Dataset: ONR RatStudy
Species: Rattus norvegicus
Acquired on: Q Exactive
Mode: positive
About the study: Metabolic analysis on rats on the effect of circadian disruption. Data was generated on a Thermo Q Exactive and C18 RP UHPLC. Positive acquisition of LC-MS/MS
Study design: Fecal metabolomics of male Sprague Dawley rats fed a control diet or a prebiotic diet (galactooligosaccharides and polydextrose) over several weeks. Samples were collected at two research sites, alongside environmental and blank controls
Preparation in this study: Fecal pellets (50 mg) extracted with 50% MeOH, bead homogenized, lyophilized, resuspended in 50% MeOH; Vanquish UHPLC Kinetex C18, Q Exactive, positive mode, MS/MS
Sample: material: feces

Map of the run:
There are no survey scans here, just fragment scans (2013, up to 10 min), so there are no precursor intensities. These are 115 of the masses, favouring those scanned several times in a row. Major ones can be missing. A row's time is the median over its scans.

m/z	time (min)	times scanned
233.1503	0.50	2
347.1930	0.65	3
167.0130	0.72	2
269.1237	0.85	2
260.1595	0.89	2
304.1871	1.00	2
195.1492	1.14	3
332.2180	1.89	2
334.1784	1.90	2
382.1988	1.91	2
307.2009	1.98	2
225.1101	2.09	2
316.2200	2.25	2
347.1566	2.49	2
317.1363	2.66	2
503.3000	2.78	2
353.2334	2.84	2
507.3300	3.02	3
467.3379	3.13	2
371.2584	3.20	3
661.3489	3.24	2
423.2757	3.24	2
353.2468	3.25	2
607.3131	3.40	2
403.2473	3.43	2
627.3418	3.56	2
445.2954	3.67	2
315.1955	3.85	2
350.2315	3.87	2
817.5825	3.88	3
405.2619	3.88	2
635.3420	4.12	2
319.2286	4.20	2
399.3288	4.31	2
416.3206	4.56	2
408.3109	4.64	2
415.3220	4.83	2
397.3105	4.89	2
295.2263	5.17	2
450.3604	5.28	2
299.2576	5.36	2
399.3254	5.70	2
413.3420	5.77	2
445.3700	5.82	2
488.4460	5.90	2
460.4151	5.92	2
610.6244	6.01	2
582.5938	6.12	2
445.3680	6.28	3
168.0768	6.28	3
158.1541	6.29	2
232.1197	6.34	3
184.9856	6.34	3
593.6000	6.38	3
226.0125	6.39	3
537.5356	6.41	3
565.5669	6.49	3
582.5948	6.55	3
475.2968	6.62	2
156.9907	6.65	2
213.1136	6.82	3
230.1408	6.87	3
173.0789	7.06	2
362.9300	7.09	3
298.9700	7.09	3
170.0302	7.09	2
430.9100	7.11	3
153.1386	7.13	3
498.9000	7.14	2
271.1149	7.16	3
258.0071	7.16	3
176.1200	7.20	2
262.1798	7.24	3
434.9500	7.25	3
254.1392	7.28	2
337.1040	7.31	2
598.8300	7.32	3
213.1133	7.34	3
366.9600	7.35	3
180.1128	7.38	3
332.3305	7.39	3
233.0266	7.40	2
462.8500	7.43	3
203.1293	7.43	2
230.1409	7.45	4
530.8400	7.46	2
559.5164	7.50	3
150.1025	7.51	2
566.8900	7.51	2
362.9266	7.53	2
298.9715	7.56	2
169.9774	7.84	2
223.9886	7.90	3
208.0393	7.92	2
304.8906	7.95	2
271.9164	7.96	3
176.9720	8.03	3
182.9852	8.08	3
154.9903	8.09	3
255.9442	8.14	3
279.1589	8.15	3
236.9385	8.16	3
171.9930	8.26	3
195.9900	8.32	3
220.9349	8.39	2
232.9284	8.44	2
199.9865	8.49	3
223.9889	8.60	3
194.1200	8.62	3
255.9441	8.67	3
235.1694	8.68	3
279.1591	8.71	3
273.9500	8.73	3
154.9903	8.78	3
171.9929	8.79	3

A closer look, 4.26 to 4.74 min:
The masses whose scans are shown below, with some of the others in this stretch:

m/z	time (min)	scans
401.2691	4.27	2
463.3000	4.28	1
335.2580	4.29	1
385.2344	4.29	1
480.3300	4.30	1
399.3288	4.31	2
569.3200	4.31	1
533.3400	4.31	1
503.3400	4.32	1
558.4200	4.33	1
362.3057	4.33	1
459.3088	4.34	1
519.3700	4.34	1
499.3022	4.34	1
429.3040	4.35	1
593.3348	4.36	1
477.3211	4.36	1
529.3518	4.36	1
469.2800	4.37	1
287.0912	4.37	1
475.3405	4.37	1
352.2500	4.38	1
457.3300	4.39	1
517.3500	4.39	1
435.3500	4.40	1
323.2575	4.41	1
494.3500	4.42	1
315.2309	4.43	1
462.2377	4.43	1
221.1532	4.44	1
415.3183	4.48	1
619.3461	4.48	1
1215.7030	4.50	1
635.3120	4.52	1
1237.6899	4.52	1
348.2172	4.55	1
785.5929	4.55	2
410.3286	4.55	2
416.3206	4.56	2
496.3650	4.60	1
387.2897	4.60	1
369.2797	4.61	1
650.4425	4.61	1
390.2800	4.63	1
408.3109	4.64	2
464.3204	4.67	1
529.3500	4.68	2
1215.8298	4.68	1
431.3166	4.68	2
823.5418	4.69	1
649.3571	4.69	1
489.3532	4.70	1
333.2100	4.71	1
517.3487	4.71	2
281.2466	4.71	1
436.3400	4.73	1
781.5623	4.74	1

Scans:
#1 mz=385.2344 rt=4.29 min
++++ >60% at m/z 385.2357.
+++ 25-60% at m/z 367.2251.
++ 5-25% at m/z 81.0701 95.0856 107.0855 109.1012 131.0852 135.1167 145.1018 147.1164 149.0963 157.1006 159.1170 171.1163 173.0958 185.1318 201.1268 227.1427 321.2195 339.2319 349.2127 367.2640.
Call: Best ion formula, uncertain: C22H34NaO4+.
Annotated peaks: 385.2357 precursor | 367.2251 C22H32NaO3+ (loss of H2O) | 321.2195 C21H30NaO+ (loss of CH2O2 + H2O) | 227.1427 C16H19O+ | 201.1268 C14H17O+ (loss of C8H17NaO3) | 185.1318 C14H17+ | 173.0958 C12H13O+ | 171.1163 C13H15+ | 159.1170 C12H15+ | 157.1006 C12H13+ | 149.0963 C10H13O+ | 147.1164 C11H15+ | 145.1018 C11H13+ | 135.1167 C10H15+ | 131.0852 C10H11+ | 109.1012 C8H13+ | 107.0855 C8H11+ | 95.0856 C7H11+ | 81.0701 C6H9+

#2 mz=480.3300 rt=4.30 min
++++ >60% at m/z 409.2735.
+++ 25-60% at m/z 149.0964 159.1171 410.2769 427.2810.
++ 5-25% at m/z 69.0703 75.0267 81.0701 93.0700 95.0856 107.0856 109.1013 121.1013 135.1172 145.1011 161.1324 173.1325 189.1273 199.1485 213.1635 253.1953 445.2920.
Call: Likely formula C27H42O6 ([M+NH4]+, ion C27H46NO6+). A better scan would help confirm this.
Annotated peaks: 409.2735 C27H37O3+ | 253.1953 C19H25+ | 213.1635 C16H21+ | 199.1485 C15H19+ | 189.1273 C13H17O+ | 173.1325 C13H17+ | 161.1324 C12H17+ | 159.1171 C12H15+ | 149.0964 C10H13O+ | 145.1011 C11H13+ | 135.1172 C10H15+ | 121.1013 C9H13+ | 109.1013 C8H13+ | 107.0856 C8H11+ | 95.0856 C7H11+ | 93.0700 C7H9+ | 81.0701 C6H9+ | 69.0703 C5H9+

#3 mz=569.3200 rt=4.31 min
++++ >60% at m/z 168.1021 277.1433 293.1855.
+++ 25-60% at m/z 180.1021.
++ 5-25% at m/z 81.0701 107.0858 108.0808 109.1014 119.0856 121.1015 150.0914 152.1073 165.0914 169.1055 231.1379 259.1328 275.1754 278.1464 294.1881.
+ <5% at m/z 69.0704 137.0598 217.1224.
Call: Small ions: 152.1073 C9H14NO+, 121.1015 C9H13+, 119.0856 C9H11+, 109.1014 C8H13+, 108.0808 C7H10N+, 107.0858 C8H11+, 81.0701 C6H9+. No formula scored well. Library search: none.

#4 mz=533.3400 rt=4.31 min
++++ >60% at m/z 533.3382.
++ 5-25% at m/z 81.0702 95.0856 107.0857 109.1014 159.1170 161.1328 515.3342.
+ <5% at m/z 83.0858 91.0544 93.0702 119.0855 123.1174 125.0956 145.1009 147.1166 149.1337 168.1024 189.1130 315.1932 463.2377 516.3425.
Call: Small ions: 161.1328 C12H17+, 159.1170 C12H15+, 147.1166 C11H15+, 145.1009 C11H13+, 123.1174 C9H15+, 119.0855 C9H11+, 109.1014 C8H13+, 107.0857 C8H11+, 95.0856 C7H11+, 93.0702 C7H9+, 91.0544 C7H7+, 83.0858 C6H11+, 81.0702 C6H9+. No formula scored well. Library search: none.

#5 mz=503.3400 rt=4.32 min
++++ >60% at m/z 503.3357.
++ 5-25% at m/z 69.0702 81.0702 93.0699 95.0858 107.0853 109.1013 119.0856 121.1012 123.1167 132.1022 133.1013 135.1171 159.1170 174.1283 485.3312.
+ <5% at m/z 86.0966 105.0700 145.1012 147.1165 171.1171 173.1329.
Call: Losses from the precursor: H2O to 485.3312. Small ions: 174.1283 C12H16N+, 173.1329 C13H17+, 171.1171 C13H15+, 159.1170 C12H15+, 147.1165 C11H15+, 145.1012 C11H13+, 135.1171 C10H15+, 133.1013 C10H13+, 132.1022 C6H14NO2+, 123.1167 C9H15+, 121.1012 C9H13+, 119.0856 C9H11+, 109.1013 C8H13+, 107.0853 C8H11+, 105.0700 C8H9+, 95.0858 C7H11+, 93.0699 C7H9+, 86.0966 C5H12N+, 81.0702 C6H9+, 69.0702 C5H9+. Candidate ion formulas, none certain: C30H48ClN2O2+ 0.13. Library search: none.

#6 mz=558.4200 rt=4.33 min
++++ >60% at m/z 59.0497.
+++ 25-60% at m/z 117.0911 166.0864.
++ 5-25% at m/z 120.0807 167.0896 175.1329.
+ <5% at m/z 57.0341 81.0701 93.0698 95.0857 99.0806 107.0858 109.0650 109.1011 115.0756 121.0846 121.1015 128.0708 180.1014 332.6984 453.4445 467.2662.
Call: Composition C27H60NO10+; not identified further. Class: Organooxygen compounds.
Annotated peaks: 180.1014 C10H14NO2+ | 175.1329 C9H19O3+ | 166.0864 C9H12NO2+ | 117.0911 C6H13O2+ | 107.0858 C8H11+ | 95.0857 C7H11+ | 59.0497 C3H7O+ | 57.0341 C3H5O+

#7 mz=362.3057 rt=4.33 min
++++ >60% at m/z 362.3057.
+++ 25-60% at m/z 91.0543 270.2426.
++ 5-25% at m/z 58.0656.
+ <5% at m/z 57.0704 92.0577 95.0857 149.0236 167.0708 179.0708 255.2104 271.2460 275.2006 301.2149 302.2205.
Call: [M]+ of C23H40NO2; probably C[N+](C)(CCCCCCCCCCCCCC(=O)O)Cc1ccccc1 or a near isomer. Class: Benzene and substituted derivatives.
Annotated peaks: 362.3057 precursor | 270.2426 C16H32NO2+ (loss of C7H8) | 91.0543 C7H7+ | 58.0656 C3H8N+ | 57.0704 C4H9+

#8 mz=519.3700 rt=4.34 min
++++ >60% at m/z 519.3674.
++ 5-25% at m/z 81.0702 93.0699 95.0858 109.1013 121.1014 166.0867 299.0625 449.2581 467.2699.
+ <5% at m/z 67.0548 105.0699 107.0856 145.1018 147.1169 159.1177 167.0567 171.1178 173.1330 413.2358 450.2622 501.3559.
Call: Small ions: 173.1330 C13H17+, 171.1178 C13H15+, 159.1177 C12H15+, 147.1169 C11H15+, 145.1018 C11H13+, 121.1014 C9H13+, 109.1013 C8H13+, 107.0856 C8H11+, 105.0699 C8H9+, 95.0858 C7H11+, 93.0699 C7H9+, 81.0702 C6H9+, 67.0548 C5H7+. No formula scored well. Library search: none.

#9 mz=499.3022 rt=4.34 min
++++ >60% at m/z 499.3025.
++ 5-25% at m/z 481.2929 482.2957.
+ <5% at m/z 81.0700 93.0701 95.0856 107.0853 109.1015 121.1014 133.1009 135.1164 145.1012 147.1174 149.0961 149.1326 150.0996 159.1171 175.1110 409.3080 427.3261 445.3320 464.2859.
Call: Likely formula C28H44O6 ([M+Na]+, ion C28H44NaO6+).
Annotated peaks: 499.3025 precursor | 481.2929 C28H42NaO5+ (loss of H2O) | 409.3080 C26H42NaO2+ (loss of C2H2O4) | 175.1110 C12H15O+ | 159.1171 C12H15+ | 149.1326 C11H17+ | 149.0961 C10H13O+ | 147.1174 C11H15+ | 135.1164 C10H15+ | 133.1009 C10H13+ | 121.1014 C9H13+ | 109.1015 C8H13+ | 107.0853 C8H11+ | 95.0856 C7H11+ | 93.0701 C7H9+ | 81.0700 C6H9+

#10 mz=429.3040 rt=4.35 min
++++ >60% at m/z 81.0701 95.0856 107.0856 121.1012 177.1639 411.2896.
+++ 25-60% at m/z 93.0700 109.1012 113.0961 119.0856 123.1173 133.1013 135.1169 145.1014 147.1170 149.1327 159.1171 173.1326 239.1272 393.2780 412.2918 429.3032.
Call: Small ions: 173.1326 C13H17+, 159.1171 C12H15+, 149.1327 C11H17+, 147.1170 C11H15+, 145.1014 C11H13+, 135.1169 C10H15+, 133.1013 C10H13+, 123.1173 C9H15+, 121.1012 C9H13+, 119.0856 C9H11+, 109.1012 C8H13+, 107.0856 C8H11+, 95.0856 C7H11+, 93.0700 C7H9+, 81.0701 C6H9+. No formula scored well. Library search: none.

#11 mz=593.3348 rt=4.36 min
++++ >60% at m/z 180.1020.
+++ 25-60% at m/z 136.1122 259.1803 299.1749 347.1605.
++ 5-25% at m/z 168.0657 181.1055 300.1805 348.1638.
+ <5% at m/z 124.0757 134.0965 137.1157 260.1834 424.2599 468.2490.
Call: [M+H]+ of C33H44N4O6; best candidate, uncertain: Urobilinogen, CCC1=C(C)C(Cc2[nH]c(Cc3[nH]c(CC4NC(=O)C(C)=C4CC)c(C)c3CCC(=O)O)c(CCC(=O)O)c2C)NC1=O. Class: Tetrapyrroles and derivatives.
Annotated peaks: 424.2599 C25H34N3O3+ (loss of C8H11NO3) | 347.1605 C18H23N2O5+ | 299.1749 C18H23N2O2+ | 259.1803 C16H23N2O+ | 180.1020 C10H14NO2+ | 168.0657 C8H10NO3+ | 136.1122 C9H14N+ | 124.0757 C7H10NO+
Possible structures for C33H44N4O6 [M+H]+ (probability): Urobilinogen, CCC1=C(C)C(Cc2[nH]c(Cc3[nH]c(CC4NC(=O)C(C)=C4CC)c(C)c3CCC(=O)O)c(CCC(=O)O)c2C)NC1=O: 61% | CCC1=C(C)C(Cc2[nH]c(Cc3[nH]c(CC4NC(=O)C(CC)=C4C)c(C)c3CCC(=O)O)c(CCC(=O)O)c2C)NC1=O: 8% | something else: 31%

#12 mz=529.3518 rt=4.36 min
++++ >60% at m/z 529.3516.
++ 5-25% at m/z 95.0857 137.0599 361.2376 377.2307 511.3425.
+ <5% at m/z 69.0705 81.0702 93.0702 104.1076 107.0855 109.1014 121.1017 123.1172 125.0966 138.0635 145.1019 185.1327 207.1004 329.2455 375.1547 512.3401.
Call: Best ion formula, uncertain: C32H49O6+.
Annotated peaks: 529.3516 precursor | 511.3425 C32H47O5+ (loss of H2O) | 377.2307 C22H33O5+ (loss of C10H16O) | 361.2376 C22H33O4+ (loss of C10H16O2) | 185.1327 C14H17+ | 145.1019 C11H13+ | 137.0599 C8H9O2+ | 125.0966 C8H13O+ | 123.1172 C9H15+ | 121.1017 C9H13+ | 109.1014 C8H13+ | 107.0855 C8H11+ | 95.0857 C7H11+ | 93.0702 C7H9+ | 81.0702 C6H9+ | 69.0705 C5H9+
Possible structures for C32H48O6 [M+H]+ (probability): nephthoside, CC(C)=CCCC(C)=CCCC(C)=CCCC(C)=CCc1cc(OC2OCC(O)C(O)C2O)c(C)cc1O: 10% | something else: 90%

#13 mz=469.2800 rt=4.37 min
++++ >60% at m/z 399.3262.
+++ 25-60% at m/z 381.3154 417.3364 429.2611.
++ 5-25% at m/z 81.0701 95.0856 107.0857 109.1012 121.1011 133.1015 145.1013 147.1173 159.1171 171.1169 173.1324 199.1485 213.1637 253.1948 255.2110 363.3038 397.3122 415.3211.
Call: Small ions: 173.1324 C13H17+, 171.1169 C13H15+, 159.1171 C12H15+, 147.1173 C11H15+, 145.1013 C11H13+, 133.1015 C10H13+, 121.1011 C9H13+, 109.1012 C8H13+, 107.0857 C8H11+, 95.0856 C7H11+, 81.0701 C6H9+. No formula scored well. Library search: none.

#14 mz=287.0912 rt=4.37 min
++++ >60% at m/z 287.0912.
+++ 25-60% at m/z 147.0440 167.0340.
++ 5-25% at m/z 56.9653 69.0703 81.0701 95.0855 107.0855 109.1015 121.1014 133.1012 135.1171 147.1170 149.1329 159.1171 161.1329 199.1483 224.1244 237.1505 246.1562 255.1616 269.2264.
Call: Best ion formula, uncertain: C16H15O5+.

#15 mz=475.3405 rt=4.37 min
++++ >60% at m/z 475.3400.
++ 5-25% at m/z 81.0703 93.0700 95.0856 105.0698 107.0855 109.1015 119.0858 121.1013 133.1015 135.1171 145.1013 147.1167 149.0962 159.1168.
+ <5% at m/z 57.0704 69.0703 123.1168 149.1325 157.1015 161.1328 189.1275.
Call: Likely formula C27H48O5 ([M+Na]+, ion C27H48NaO5+). Class: Steroids and steroid derivatives. This ion alone may not settle the call.
Annotated peaks: 475.3400 precursor | 189.1275 C13H17O+ | 161.1328 C12H17+ | 159.1168 C12H15+ | 157.1015 C12H13+ | 149.1325 C11H17+ | 149.0962 C10H13O+ | 147.1167 C11H15+ | 145.1013 C11H13+ | 135.1171 C10H15+ | 133.1015 C10H13+ | 123.1168 C9H15+ | 121.1013 C9H13+ | 119.0858 C9H11+ | 109.1015 C8H13+ | 107.0855 C8H11+ | 105.0698 C8H9+ | 95.0856 C7H11+ | 93.0700 C7H9+ | 81.0703 C6H9+ | 69.0703 C5H9+ | 57.0704 C4H9+

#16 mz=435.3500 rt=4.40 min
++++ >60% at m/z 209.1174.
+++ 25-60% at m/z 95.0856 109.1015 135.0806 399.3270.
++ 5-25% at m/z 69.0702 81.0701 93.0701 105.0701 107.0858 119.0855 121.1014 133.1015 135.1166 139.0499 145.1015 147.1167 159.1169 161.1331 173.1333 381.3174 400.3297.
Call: Composition C27H47O4+; not identified further. This ion alone may not settle the call.
Annotated peaks: 399.3270 C27H43O2+ (loss of 2 H2O) | 381.3174 C27H41O+ (loss of 3 H2O) | 209.1174 C12H17O3+ | 173.1333 C13H17+ | 161.1331 C12H17+ | 159.1169 C12H15+ | 147.1167 C11H15+ | 145.1015 C11H13+ | 135.1166 C10H15+ | 135.0806 C9H11O+ | 133.1015 C10H13+ | 121.1014 C9H13+ | 119.0855 C9H11+ | 109.1015 C8H13+ | 107.0858 C8H11+ | 105.0701 C8H9+ | 95.0856 C7H11+ | 93.0701 C7H9+ | 81.0701 C6H9+ | 69.0702 C5H9+

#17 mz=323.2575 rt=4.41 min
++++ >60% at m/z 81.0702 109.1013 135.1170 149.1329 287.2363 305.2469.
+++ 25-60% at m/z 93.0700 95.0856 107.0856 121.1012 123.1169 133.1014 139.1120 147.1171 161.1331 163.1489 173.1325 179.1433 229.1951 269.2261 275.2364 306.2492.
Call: Level 3: related to the [M+H]+ ion of rosiptor, C=C1CCC2C(CN)C(C3(C)CCC(O)CC3CO)CCC12C, with +O -HN (+0.9840 Da). That gives C20H34O3 ([M+H]+). Treat the relationship as a lead only.
Annotated peaks: 305.2469 C20H33O2+ (loss of H2O) | 287.2363 C20H31O+ (loss of 2 H2O) | 269.2261 C20H29+ (loss of 3 H2O) | 173.1325 C13H17+ | 163.1489 C12H19+ (loss of C8H16O3) | 161.1331 C12H17+ (loss of C8H18O3) | 149.1329 C11H17+ (loss of C9H18O3) | 147.1171 C11H15+ (loss of C9H20O3) | 135.1170 C10H15+ (loss of C10H20O3) | 133.1014 C10H13+ (loss of C10H22O3) | 123.1169 C9H15+ | 121.1012 C9H13+ | 109.1013 C8H13+ | 107.0856 C8H11+ | 95.0856 C7H11+ | 93.0700 C7H9+ | 81.0702 C6H9+

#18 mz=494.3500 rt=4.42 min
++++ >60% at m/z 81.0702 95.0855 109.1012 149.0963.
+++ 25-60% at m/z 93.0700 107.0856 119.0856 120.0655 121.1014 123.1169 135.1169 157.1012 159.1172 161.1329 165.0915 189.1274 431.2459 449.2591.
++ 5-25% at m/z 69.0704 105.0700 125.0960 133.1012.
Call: Level 4: C28H47NO6 | [M+H]+.
Annotated peaks: 189.1274 C13H17O+ | 165.0915 C10H13O2+ | 161.1329 C12H17+ | 159.1172 C12H15+ | 157.1012 C12H13+ | 149.0963 C10H13O+ | 135.1169 C10H15+ | 133.1012 C10H13+ | 125.0960 C8H13O+ | 123.1169 C9H15+ | 121.1014 C9H13+ | 120.0655 C4H10NO3+ | 119.0856 C9H11+ | 109.1012 C8H13+ | 107.0856 C8H11+ | 105.0700 C8H9+ | 95.0855 C7H11+ | 93.0700 C7H9+ | 81.0702 C6H9+ | 69.0704 C5H9+

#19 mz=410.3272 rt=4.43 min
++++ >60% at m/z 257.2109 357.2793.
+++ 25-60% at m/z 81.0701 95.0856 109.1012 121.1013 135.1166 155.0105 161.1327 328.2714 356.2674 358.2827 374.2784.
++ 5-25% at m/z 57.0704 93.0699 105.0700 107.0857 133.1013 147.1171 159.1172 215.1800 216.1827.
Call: Composition C24H44NO4+; not identified further. Class: Steroids and steroid derivatives.
Annotated peaks: 357.2793 C24H37O2+ (loss of 2 H2O + NH3) | 257.2109 C15H29O3+ (loss of C9H15NO) | 215.1800 C16H23+ | 161.1327 C12H17+ | 159.1172 C12H15+ | 147.1171 C11H15+ | 135.1166 C10H15+ | 133.1013 C10H13+ | 121.1013 C9H13+ | 109.1012 C8H13+ | 107.0857 C8H11+ | 105.0700 C8H9+ | 95.0856 C7H11+ | 93.0699 C7H9+ | 81.0701 C6H9+ | 57.0704 C4H9+
Possible structures for C24H40O4 [M+NH4]+ (probability): Hyodeoxycholic acid, CC(CCC(=O)O)C1CCC2C3CC(O)C4CC(O)CCC4(C)C3CCC12C: 7% | Deoxycholic acid, CC(CCC(=O)O)C1CCC2C3CCC4CC(O)CCC4(C)C3CC(O)C12C: 3% | Avideoxycholic acid, CC(CCC(=O)O)C1C(O)CC2C3CCC4CC(O)CCC4(C)C3CCC21C: 3% | something else: 87%

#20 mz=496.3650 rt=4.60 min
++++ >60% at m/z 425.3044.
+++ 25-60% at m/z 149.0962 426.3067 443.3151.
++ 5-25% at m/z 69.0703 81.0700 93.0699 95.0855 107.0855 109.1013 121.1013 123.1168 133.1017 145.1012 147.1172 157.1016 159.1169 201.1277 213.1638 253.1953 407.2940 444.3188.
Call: Likely formula C28H46O6 ([M+NH4]+, ion C28H50NO6+). Class: Steroids and steroid derivatives.
Annotated peaks: 443.3151 C28H43O4+ (loss of 2 H2O + NH3) | 425.3044 C28H41O3+ | 407.2940 C28H39O2+ | 253.1953 C19H25+ | 213.1638 C16H21+ | 201.1277 C14H17O+ | 159.1169 C12H15+ | 157.1016 C12H13+ | 149.0962 C10H13O+ | 147.1172 C11H15+ | 145.1012 C11H13+ | 133.1017 C10H13+ | 123.1168 C9H15+ | 121.1013 C9H13+ | 109.1013 C8H13+ | 107.0855 C8H11+ | 95.0855 C7H11+ | 93.0699 C7H9+ | 81.0700 C6H9+ | 69.0703 C5H9+
Possible structures for C28H46O6 [M+NH4]+ (probability): CC(CC=CC(CO)CC(=O)O)C1CCC2C3C(O)CC4CC(O)CCC4(C)C3CC(O)C12C: 14% | CCC1C(O)C2C(CC(O)C3(C)C(C(C)CC4(C(=O)O)CC4O)CCC23)C2(C)CCC(O)CC12: 6% | something else: 80%

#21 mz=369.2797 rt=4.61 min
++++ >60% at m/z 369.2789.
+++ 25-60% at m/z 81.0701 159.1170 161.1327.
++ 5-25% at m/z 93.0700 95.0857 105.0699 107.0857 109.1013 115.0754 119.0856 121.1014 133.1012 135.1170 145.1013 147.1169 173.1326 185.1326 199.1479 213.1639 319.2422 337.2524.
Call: Composition C25H37O2+; not identified further. Class: Steroids and steroid derivatives.
Annotated peaks: 369.2789 precursor | 337.2524 C24H33O+ (loss of CH4O) | 319.2422 C24H31+ | 213.1639 C16H21+ (loss of C9H16O2) | 199.1479 C15H19+ (loss of C10H18O2) | 185.1326 C14H17+ (loss of C11H20O2) | 173.1326 C13H17+ (loss of C12H20O2) | 161.1327 C12H17+ | 159.1170 C12H15+ | 147.1169 C11H15+ | 145.1013 C11H13+ | 135.1170 C10H15+ | 133.1012 C10H13+ | 121.1014 C9H13+ | 119.0856 C9H11+ | 115.0754 C6H11O2+ | 109.1013 C8H13+ | 107.0857 C8H11+ | 105.0699 C8H9+ | 95.0857 C7H11+ | 93.0700 C7H9+ | 81.0701 C6H9+

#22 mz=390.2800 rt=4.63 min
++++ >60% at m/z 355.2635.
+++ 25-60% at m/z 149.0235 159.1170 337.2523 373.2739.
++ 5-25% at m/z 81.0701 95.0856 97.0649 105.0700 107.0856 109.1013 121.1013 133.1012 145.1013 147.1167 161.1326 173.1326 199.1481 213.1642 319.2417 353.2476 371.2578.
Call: Small ions: 173.1326 C13H17+, 161.1326 C12H17+, 159.1170 C12H15+, 147.1167 C11H15+, 145.1013 C11H13+, 133.1012 C10H13+, 121.1013 C9H13+, 109.1013 C8H13+, 107.0856 C8H11+, 105.0700 C8H9+, 95.0856 C7H11+, 81.0701 C6H9+. No formula scored well. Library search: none.

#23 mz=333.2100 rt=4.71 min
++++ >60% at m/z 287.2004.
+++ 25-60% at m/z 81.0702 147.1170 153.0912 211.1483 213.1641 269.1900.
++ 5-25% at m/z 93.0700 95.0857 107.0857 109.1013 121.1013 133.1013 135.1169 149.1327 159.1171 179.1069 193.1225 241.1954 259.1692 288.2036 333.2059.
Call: Small ions: 159.1171 C12H15+, 149.1327 C11H17+, 147.1170 C11H15+, 135.1169 C10H15+, 133.1013 C10H13+, 121.1013 C9H13+, 109.1013 C8H13+, 107.0857 C8H11+, 95.0857 C7H11+, 93.0700 C7H9+, 81.0702 C6H9+. No formula scored well. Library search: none.

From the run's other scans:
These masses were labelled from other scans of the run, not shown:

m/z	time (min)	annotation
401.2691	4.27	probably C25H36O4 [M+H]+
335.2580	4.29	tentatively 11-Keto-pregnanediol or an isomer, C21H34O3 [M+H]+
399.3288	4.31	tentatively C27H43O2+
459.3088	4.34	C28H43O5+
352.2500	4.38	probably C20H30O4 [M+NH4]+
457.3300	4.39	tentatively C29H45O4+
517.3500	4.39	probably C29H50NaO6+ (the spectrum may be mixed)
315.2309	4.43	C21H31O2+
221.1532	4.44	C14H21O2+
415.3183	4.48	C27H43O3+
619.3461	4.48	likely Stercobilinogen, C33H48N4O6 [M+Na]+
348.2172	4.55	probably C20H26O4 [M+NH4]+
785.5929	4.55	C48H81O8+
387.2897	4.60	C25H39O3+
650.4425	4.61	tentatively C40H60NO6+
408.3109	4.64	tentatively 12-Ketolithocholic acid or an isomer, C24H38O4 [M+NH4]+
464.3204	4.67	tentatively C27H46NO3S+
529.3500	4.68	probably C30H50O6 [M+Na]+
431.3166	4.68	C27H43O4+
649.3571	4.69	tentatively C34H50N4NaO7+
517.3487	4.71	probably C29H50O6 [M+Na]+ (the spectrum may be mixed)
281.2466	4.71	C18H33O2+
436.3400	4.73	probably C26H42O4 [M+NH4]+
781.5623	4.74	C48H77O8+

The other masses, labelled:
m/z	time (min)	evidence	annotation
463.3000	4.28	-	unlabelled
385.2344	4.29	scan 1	tentatively C22H34NaO4+
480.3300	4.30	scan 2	probably C27H42O6 [M+NH4]+
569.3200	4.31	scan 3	unlabelled
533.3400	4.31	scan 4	unlabelled
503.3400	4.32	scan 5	unlabelled
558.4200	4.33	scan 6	C27H60NO10+
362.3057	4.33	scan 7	likely C[N+](C)(CCCCCCCCCCCCCC(=O)O)Cc1ccccc1 or an isomer, C23H40NO2 [M]+
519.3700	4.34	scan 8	unlabelled
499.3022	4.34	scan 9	probably C28H44O6 [M+Na]+
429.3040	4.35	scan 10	unlabelled
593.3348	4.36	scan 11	tentatively Urobilinogen, C33H44N4O6 [M+H]+
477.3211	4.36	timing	probably [M+H]+ of the molecule that gives 499.3022 (C28H44O6)
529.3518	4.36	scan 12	tentatively C32H49O6+
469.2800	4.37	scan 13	unlabelled
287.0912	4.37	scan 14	tentatively C16H15O5+
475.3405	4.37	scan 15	probably C27H48O5 [M+Na]+
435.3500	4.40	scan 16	probably C27H47O4+
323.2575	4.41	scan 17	probably C20H34O3 [M+H]+
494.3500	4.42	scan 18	probably C28H47NO6 [M+H]+
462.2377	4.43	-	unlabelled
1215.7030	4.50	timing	probably [2M+Na]+ of the molecule that gives 619.3461 (likely Stercobilinogen)
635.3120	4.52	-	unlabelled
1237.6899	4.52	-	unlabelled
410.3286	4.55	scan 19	C24H44NO4+
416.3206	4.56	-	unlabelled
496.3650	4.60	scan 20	probably C28H46O6 [M+NH4]+
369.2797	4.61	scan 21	C25H37O2+
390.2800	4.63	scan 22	unlabelled
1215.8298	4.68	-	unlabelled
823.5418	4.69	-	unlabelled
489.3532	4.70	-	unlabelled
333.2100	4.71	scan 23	unlabelled

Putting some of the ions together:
- At 4.34 min, 2 masses probably come from one molecule, C28H44O6: 499.3022 [M+Na]+ and 477.3211 [M+H]+.
- At 4.48 min, 2 masses probably come from one molecule, likely Stercobilinogen (C33H48N4O6): 619.3461 [M+Na]+ and 1215.7030 [2M+Na]+.